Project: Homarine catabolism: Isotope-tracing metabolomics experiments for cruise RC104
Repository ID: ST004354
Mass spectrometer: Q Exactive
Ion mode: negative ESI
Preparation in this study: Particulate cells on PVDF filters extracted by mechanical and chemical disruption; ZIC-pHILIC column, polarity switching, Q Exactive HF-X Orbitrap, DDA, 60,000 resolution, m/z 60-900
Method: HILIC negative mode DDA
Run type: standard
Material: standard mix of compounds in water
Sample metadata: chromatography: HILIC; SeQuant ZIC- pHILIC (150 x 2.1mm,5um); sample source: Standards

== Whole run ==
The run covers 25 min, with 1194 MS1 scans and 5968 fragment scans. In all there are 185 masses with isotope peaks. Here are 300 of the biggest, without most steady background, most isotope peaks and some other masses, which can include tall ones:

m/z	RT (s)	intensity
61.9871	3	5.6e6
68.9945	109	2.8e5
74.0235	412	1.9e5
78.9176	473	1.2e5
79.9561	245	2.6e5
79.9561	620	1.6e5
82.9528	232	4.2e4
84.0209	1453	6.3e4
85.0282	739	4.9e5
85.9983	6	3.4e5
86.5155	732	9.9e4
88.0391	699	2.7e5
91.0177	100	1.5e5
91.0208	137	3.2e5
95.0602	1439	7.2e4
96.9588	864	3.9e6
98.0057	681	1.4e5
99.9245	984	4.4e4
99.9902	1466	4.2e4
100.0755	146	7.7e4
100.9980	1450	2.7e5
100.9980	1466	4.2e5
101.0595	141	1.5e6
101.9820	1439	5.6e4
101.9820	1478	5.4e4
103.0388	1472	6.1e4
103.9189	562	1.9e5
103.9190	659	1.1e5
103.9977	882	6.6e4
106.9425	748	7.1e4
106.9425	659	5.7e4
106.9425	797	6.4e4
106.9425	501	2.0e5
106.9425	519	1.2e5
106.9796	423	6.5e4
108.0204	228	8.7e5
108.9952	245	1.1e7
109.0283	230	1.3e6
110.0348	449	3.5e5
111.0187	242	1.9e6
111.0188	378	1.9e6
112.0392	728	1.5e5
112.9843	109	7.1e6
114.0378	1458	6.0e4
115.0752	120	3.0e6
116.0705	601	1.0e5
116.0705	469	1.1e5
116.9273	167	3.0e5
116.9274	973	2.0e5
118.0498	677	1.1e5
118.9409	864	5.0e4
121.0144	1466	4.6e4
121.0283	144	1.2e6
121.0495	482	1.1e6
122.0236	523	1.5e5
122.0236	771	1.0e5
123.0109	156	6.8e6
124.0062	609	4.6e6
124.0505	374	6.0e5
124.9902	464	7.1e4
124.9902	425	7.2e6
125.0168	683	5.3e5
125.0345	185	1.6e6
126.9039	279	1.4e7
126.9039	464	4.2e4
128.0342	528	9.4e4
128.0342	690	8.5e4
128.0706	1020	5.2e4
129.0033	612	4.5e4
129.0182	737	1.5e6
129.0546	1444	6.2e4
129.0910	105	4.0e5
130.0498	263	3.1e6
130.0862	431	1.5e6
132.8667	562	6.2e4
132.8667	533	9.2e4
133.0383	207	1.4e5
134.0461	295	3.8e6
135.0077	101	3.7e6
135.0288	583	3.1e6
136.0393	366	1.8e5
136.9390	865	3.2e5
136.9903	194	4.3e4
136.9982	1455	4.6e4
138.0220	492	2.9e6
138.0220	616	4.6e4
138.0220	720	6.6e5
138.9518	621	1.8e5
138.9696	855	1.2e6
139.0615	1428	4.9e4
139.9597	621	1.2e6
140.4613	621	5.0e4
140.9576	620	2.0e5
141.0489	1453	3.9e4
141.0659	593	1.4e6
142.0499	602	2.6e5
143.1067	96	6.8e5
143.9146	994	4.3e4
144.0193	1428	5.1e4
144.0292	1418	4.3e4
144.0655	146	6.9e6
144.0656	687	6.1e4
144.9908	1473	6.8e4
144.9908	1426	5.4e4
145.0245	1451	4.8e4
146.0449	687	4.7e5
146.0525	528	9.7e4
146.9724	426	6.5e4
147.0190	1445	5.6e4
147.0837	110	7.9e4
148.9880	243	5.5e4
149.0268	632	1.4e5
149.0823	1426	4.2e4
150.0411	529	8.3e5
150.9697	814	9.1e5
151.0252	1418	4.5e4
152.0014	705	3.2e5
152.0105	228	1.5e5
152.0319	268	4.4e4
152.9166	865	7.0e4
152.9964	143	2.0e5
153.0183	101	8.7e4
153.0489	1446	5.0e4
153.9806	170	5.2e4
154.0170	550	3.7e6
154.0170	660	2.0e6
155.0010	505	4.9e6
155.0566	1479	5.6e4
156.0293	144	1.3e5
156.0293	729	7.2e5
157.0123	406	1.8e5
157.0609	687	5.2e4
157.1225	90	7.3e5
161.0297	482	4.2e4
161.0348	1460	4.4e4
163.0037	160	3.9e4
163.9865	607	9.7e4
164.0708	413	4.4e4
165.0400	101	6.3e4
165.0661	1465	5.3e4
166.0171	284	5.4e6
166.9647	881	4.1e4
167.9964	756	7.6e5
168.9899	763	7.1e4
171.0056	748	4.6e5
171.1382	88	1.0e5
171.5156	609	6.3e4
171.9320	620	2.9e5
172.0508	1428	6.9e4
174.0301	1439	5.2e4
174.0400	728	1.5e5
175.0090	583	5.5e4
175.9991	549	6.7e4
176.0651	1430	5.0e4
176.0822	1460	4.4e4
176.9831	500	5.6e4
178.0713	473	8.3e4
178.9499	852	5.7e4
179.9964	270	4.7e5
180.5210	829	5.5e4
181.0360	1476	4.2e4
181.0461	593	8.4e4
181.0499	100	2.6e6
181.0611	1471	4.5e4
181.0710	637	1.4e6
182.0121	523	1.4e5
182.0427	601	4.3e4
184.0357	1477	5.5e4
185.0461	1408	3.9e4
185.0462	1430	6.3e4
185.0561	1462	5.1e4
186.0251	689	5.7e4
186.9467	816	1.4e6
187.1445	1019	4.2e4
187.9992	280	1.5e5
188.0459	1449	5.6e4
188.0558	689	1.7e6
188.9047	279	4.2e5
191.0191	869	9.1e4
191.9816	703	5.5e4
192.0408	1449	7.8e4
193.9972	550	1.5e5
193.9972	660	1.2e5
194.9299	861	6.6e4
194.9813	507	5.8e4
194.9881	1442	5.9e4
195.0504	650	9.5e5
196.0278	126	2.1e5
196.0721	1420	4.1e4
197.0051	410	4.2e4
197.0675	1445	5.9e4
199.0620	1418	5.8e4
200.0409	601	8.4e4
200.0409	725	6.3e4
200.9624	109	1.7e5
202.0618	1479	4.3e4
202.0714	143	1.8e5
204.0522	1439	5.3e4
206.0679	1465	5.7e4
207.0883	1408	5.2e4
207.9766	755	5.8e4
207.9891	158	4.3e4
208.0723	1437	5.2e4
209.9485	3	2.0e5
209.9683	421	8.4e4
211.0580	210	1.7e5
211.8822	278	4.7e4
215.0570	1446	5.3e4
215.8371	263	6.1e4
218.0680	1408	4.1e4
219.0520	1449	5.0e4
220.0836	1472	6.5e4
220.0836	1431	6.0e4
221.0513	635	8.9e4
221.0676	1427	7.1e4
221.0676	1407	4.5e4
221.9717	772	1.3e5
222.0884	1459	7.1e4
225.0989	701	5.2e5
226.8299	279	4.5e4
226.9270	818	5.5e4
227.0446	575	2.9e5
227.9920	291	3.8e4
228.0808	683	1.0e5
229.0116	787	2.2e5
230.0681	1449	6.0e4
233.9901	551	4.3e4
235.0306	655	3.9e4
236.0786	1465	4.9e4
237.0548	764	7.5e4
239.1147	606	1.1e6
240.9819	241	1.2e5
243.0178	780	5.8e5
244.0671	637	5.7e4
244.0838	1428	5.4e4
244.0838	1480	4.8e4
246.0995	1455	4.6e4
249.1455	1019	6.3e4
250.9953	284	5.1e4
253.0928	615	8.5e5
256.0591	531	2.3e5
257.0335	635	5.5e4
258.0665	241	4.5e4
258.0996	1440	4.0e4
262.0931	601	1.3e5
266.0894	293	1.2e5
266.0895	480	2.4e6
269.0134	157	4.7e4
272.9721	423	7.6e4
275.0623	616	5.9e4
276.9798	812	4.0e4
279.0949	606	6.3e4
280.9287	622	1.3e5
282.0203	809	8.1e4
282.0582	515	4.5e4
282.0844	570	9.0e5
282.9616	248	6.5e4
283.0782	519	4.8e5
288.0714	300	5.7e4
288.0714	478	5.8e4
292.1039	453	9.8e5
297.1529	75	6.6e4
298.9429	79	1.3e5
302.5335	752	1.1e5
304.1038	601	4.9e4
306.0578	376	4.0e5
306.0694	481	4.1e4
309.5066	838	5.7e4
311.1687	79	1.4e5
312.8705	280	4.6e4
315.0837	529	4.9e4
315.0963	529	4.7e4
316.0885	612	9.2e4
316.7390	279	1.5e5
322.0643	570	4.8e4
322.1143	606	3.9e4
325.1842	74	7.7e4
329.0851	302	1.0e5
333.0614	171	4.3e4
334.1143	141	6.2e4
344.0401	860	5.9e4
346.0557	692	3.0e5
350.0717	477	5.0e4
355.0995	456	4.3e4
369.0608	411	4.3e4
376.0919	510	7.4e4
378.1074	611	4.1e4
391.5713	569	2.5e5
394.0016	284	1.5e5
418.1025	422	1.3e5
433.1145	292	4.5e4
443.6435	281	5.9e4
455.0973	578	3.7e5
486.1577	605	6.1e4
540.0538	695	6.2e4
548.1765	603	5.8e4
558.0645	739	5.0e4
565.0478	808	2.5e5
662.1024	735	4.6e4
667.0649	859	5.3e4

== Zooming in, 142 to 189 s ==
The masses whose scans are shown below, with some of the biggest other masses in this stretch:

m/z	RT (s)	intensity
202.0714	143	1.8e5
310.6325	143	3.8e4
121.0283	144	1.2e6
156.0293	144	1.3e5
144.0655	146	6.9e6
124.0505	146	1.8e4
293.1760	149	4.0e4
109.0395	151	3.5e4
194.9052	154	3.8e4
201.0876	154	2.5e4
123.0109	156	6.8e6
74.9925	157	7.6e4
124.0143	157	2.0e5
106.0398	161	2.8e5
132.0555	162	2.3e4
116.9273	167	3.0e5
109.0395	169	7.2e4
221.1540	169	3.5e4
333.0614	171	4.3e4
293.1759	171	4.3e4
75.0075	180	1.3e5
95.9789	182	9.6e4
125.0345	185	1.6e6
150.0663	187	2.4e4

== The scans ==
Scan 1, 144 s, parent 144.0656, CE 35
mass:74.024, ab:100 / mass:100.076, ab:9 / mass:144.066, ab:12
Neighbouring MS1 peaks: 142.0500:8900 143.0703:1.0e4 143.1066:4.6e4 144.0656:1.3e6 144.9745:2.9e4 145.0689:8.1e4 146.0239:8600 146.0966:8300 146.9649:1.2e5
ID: Best ion formula, uncertain: C6H10NO3-.
Peaks: 144.066: precursor | 100.076: C5H10NO- loss of CO2 | 74.024: C2H4NO2- loss of C4H6O
Structure candidates for C6H11NO3 [M-H]-, most likely first: N-Isobutyrylglycine, CC(C)C(=O)NCC(=O)O: 0.14 | N-butyrylglycine, CCCC(=O)NCC(=O)O: 0.07 | other: 0.79

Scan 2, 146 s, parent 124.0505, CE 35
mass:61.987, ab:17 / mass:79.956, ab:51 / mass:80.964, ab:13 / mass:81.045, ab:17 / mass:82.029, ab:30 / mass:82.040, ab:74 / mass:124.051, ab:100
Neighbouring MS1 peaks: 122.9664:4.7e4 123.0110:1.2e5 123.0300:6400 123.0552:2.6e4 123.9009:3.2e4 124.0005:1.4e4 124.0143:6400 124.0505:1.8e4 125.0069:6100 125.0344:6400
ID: Ion formula C5H6N3O-; adduct and structure open.
Peaks: 124.051: precursor | 82.040: C3H4N3- loss of C2H2O | 82.029: C4H4NO- loss of CH2N2 | 81.045: C4H5N2- loss of HNCO

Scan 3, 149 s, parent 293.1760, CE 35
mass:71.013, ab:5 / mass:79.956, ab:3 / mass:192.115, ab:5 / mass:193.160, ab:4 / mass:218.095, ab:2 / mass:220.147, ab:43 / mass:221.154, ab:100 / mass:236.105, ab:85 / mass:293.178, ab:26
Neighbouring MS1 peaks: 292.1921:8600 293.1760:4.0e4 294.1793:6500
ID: Ion formula C17H25O4-; adduct and structure open. A better scan would help confirm this.

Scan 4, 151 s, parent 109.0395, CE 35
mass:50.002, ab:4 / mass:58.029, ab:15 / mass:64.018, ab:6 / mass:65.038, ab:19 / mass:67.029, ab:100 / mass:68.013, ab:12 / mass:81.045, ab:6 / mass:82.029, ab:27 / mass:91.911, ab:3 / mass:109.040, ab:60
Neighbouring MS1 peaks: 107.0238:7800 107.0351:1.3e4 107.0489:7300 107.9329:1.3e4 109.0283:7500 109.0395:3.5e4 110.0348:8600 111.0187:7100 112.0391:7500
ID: Neutral losses: HCN to 82.029, C2H2O to 67.029. Low-mass fragments fit 82.029 C4H4NO-, 81.045 C4H5N2-, 68.013 C3H2NO-, 67.029 C3H3N2-, 65.038 C5H5-, 64.018 C4H2N-.

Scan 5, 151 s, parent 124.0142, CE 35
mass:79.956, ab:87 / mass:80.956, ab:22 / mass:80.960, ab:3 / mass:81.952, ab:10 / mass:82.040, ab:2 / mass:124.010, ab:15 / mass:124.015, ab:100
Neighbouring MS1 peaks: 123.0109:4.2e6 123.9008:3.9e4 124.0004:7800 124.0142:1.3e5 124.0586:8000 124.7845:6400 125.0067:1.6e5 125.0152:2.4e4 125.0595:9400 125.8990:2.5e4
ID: Reads as inorganic or metal-containing ion.

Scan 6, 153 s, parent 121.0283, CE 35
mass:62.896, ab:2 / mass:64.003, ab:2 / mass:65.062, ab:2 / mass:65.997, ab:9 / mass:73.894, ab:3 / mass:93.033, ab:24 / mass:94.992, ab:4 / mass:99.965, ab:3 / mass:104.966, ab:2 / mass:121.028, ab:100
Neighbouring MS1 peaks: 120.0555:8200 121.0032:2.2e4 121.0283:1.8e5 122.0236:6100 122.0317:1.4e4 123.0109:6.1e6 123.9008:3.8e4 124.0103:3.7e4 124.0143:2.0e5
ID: Neutral losses: CO to 93.033. Low-mass fragments fit 93.033 C6H5O-.

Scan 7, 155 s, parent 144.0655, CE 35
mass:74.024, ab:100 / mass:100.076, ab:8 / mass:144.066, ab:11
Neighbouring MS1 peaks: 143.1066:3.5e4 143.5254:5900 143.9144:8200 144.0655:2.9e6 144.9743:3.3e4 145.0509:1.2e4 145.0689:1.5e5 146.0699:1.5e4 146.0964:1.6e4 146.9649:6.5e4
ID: Best ion formula, uncertain: C6H10NO3-.
Peaks: 144.066: precursor | 100.076: C5H10NO- loss of CO2 | 74.024: C2H4NO2- loss of C4H6O
Structure candidates for C6H11NO3 [M-H]-, most likely first: N-Isobutyrylglycine, CC(C)C(=O)NCC(=O)O: 0.14 | N-butyrylglycine, CCCC(=O)NCC(=O)O: 0.07 | other: 0.79

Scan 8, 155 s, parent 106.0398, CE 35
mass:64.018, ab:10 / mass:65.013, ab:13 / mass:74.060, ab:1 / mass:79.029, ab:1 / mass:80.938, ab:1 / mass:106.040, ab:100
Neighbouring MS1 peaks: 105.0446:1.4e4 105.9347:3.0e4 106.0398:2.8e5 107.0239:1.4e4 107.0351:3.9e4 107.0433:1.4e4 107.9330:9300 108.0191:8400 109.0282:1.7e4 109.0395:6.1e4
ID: Low-mass fragments fit 79.029 C4H3N2-, 64.018 C4H2N-.

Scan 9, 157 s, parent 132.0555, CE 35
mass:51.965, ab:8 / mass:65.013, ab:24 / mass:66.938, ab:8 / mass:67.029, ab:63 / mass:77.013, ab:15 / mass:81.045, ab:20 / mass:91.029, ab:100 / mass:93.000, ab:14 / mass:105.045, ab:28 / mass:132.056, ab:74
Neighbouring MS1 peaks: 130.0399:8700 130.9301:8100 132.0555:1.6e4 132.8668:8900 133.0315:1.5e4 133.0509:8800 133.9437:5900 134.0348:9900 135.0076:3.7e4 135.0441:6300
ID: Neutral losses: HCN to 105.045. Low-mass fragments fit 105.045 C6H5N2-, 91.029 C5H3N2-.

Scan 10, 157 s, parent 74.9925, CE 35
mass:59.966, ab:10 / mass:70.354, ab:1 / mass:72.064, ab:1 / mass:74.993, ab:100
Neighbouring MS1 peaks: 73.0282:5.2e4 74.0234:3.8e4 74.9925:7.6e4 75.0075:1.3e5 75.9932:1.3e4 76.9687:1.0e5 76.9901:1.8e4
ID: Reads as inorganic or metal-containing ion. A better scan would help confirm this. The spectrum may be mixed.

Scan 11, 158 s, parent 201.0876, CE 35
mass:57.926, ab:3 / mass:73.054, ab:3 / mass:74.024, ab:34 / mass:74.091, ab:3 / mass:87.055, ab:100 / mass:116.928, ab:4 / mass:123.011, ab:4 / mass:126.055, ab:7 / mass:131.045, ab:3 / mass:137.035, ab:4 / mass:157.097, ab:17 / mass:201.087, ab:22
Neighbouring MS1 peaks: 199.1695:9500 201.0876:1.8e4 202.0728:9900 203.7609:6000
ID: Likely formula C8H14N2O4 ([M-H]-, ion C8H13N2O4-). Class: Carboxylic acids and derivatives.
Peaks: 201.087: precursor | 157.097: C7H13N2O2- loss of CO2 | 137.035: C6H5N2O2- | 126.055: C6H8NO2- loss of C2H5NO2 | 87.055: C3H7N2O- loss of C5H6O3 | 74.024: C2H4NO2- loss of C6H9NO2
Structure candidates for C8H14N2O4 [M-H]-, most likely first: CC(C)C(=O)NCC(=O)NCC(=O)O: 0.09 | 2-[[2-(butanoylamino)acetyl]amino]acetic acid, CCCC(=O)NCC(=O)NCC(=O)O (in silico): 0.07 | other: 0.84

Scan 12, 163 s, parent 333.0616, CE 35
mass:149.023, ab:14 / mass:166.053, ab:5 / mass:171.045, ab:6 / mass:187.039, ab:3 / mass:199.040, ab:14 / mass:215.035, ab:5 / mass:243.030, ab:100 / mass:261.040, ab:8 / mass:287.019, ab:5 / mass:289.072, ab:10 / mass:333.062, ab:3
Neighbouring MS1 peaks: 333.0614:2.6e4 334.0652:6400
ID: Likely formula C16H14O8 ([M-H]-, ion C16H13O8-).

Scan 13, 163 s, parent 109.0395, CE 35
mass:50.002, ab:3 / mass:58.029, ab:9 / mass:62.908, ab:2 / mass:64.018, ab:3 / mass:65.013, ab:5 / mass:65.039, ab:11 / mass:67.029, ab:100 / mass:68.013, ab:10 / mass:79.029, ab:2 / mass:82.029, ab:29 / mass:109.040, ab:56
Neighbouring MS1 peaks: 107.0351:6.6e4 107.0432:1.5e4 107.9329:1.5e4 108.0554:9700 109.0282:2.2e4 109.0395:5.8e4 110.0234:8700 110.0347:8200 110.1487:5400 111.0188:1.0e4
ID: Neutral losses: HCN to 82.029, C2H2O to 67.029. Low-mass fragments fit 82.029 C4H4NO-, 68.013 C3H2NO-, 67.029 C3H3N2-, 65.039 C5H5-.

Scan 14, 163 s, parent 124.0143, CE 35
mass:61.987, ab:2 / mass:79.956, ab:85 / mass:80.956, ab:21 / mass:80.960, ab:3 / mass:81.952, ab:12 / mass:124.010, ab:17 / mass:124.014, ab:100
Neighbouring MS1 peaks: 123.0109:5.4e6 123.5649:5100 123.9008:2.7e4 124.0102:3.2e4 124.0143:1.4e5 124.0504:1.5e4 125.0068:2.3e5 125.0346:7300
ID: Reads as inorganic or metal-containing ion.

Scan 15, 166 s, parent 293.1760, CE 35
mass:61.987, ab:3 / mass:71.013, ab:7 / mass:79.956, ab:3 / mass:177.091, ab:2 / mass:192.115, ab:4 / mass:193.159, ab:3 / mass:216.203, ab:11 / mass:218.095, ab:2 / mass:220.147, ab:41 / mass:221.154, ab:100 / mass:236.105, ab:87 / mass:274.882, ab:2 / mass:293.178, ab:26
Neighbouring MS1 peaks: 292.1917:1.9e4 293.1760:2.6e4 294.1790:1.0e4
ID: Ion formula C17H25O4-; adduct and structure open. A better scan would help confirm this.

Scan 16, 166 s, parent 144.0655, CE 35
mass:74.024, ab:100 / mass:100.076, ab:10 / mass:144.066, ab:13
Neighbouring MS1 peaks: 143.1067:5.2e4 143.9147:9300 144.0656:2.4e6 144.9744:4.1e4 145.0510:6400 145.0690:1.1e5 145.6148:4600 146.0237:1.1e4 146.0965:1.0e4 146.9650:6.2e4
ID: Best ion formula, uncertain: C6H10NO3-.
Peaks: 144.066: precursor | 100.076: C5H10NO- loss of CO2 | 74.024: C2H4NO2- loss of C4H6O
Structure candidates for C6H11NO3 [M-H]-, most likely first: N-Isobutyrylglycine, CC(C)C(=O)NCC(=O)O: 0.14 | N-butyrylglycine, CCCC(=O)NCC(=O)O: 0.07 | other: 0.79

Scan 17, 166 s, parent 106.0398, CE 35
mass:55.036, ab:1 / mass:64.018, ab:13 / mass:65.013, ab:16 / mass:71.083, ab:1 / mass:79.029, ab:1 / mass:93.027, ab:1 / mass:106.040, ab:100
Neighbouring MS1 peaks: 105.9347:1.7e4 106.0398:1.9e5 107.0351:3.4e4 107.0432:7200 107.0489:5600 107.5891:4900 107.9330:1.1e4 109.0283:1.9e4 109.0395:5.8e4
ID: Low-mass fragments fit 79.029 C4H3N2-, 64.018 C4H2N-.

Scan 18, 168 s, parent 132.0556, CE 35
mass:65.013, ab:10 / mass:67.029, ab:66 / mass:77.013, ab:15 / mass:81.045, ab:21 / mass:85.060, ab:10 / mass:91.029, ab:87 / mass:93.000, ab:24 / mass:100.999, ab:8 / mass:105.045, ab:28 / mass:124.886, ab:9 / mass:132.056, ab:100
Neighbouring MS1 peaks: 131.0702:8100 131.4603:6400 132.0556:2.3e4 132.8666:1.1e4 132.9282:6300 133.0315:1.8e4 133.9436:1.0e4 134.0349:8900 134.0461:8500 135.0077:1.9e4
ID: Neutral losses: HCN to 105.045. Low-mass fragments fit 105.045 C6H5N2-, 91.029 C5H3N2-.

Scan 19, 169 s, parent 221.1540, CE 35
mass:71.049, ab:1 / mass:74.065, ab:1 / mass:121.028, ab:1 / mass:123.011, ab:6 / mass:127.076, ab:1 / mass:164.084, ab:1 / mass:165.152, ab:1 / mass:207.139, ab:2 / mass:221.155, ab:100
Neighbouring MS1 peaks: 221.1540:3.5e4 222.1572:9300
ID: Low-mass fragments fit 127.076 C7H11O2-, 71.049 C4H7O-.

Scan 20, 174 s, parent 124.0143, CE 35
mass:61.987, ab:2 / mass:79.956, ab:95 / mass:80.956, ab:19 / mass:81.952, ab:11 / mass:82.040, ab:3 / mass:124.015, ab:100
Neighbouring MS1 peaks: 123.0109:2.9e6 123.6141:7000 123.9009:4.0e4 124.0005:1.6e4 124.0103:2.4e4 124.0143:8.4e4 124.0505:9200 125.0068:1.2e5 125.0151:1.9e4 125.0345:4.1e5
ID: Reads as inorganic or metal-containing ion. The spectrum may be mixed.

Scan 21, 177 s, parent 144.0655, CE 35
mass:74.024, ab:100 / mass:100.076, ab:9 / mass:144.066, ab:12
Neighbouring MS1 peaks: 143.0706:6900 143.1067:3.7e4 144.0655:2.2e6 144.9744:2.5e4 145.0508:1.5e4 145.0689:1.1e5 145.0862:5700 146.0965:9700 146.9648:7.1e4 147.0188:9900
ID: Best ion formula, uncertain: C6H10NO3-.
Peaks: 144.066: precursor | 100.076: C5H10NO- loss of CO2 | 74.024: C2H4NO2- loss of C4H6O
Structure candidates for C6H11NO3 [M-H]-, most likely first: N-Isobutyrylglycine, CC(C)C(=O)NCC(=O)O: 0.14 | N-butyrylglycine, CCCC(=O)NCC(=O)O: 0.07 | other: 0.79

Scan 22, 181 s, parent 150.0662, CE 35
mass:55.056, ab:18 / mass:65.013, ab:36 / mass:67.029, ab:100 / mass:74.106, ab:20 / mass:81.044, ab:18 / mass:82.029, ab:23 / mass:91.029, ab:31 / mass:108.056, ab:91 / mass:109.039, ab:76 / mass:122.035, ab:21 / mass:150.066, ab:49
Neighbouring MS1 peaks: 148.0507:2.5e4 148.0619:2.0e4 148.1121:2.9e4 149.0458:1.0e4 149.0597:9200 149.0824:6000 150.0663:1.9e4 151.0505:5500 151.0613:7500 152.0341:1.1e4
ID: Neutral losses: C2H2O to 108.056. Low-mass fragments fit 109.039 C5H5N2O-, 108.056 C5H6N3-, 91.029 C5H3N2-, 82.029 C4H4NO-, 81.044 C4H5N2-, 67.029 C3H3N2-.

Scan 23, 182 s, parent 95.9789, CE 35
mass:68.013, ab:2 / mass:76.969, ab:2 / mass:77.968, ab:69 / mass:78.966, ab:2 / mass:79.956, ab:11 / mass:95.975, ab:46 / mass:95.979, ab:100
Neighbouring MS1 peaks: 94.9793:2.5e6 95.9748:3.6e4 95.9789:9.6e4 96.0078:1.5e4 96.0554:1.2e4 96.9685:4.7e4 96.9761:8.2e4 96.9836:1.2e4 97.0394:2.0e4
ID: Reads as inorganic or metal-containing ion.

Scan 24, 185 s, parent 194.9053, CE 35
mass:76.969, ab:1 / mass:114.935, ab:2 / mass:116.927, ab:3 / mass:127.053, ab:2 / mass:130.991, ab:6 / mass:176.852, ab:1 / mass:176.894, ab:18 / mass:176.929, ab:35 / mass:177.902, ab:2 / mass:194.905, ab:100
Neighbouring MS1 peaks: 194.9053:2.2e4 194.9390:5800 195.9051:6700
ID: Reads as inorganic or metal-containing ion.

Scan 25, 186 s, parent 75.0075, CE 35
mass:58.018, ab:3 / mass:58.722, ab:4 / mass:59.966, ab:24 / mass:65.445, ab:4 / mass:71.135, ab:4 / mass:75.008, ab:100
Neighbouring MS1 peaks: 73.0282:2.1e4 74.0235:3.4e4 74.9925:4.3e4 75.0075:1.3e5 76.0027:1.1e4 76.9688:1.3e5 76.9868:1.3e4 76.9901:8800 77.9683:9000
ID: Reads as inorganic or metal-containing ion. A better scan would help confirm this.

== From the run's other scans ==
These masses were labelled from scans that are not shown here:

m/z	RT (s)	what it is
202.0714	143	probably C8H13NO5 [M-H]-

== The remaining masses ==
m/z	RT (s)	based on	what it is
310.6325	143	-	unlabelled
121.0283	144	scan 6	unlabelled
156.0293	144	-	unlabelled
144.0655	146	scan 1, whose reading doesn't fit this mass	unlabelled
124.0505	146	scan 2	C5H6N3O-
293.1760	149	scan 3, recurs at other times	probably C17H25O4- (perhaps background, or a peak's tail)
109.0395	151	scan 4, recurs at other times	unlabelled (perhaps background, or a peak's tail)
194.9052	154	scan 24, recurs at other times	probably an inorganic or metal-containing ion (perhaps background, or a peak's tail)
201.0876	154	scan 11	probably C8H14N2O4 [M-H]-
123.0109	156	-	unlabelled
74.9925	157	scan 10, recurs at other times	probably an inorganic or metal-containing ion (perhaps background, or a peak's tail)
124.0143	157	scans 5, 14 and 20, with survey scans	probably an isotope peak of 123.0109
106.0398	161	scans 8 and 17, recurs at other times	unlabelled (perhaps background, or a peak's tail)
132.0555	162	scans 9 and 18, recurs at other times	unlabelled (perhaps background, or a peak's tail)
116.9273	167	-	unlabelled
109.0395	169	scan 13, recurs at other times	unlabelled (perhaps background, or a peak's tail)
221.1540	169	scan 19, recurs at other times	unlabelled (perhaps background, or a peak's tail)
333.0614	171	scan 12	probably C16H14O8 [M-H]-
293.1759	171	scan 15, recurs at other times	probably C17H25O4- (perhaps background, or a peak's tail)
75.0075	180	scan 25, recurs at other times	probably an inorganic or metal-containing ion (perhaps background, or a peak's tail)
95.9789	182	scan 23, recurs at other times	probably an inorganic or metal-containing ion (perhaps background, or a peak's tail)
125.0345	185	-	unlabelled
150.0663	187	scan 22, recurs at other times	unlabelled (perhaps background, or a peak's tail)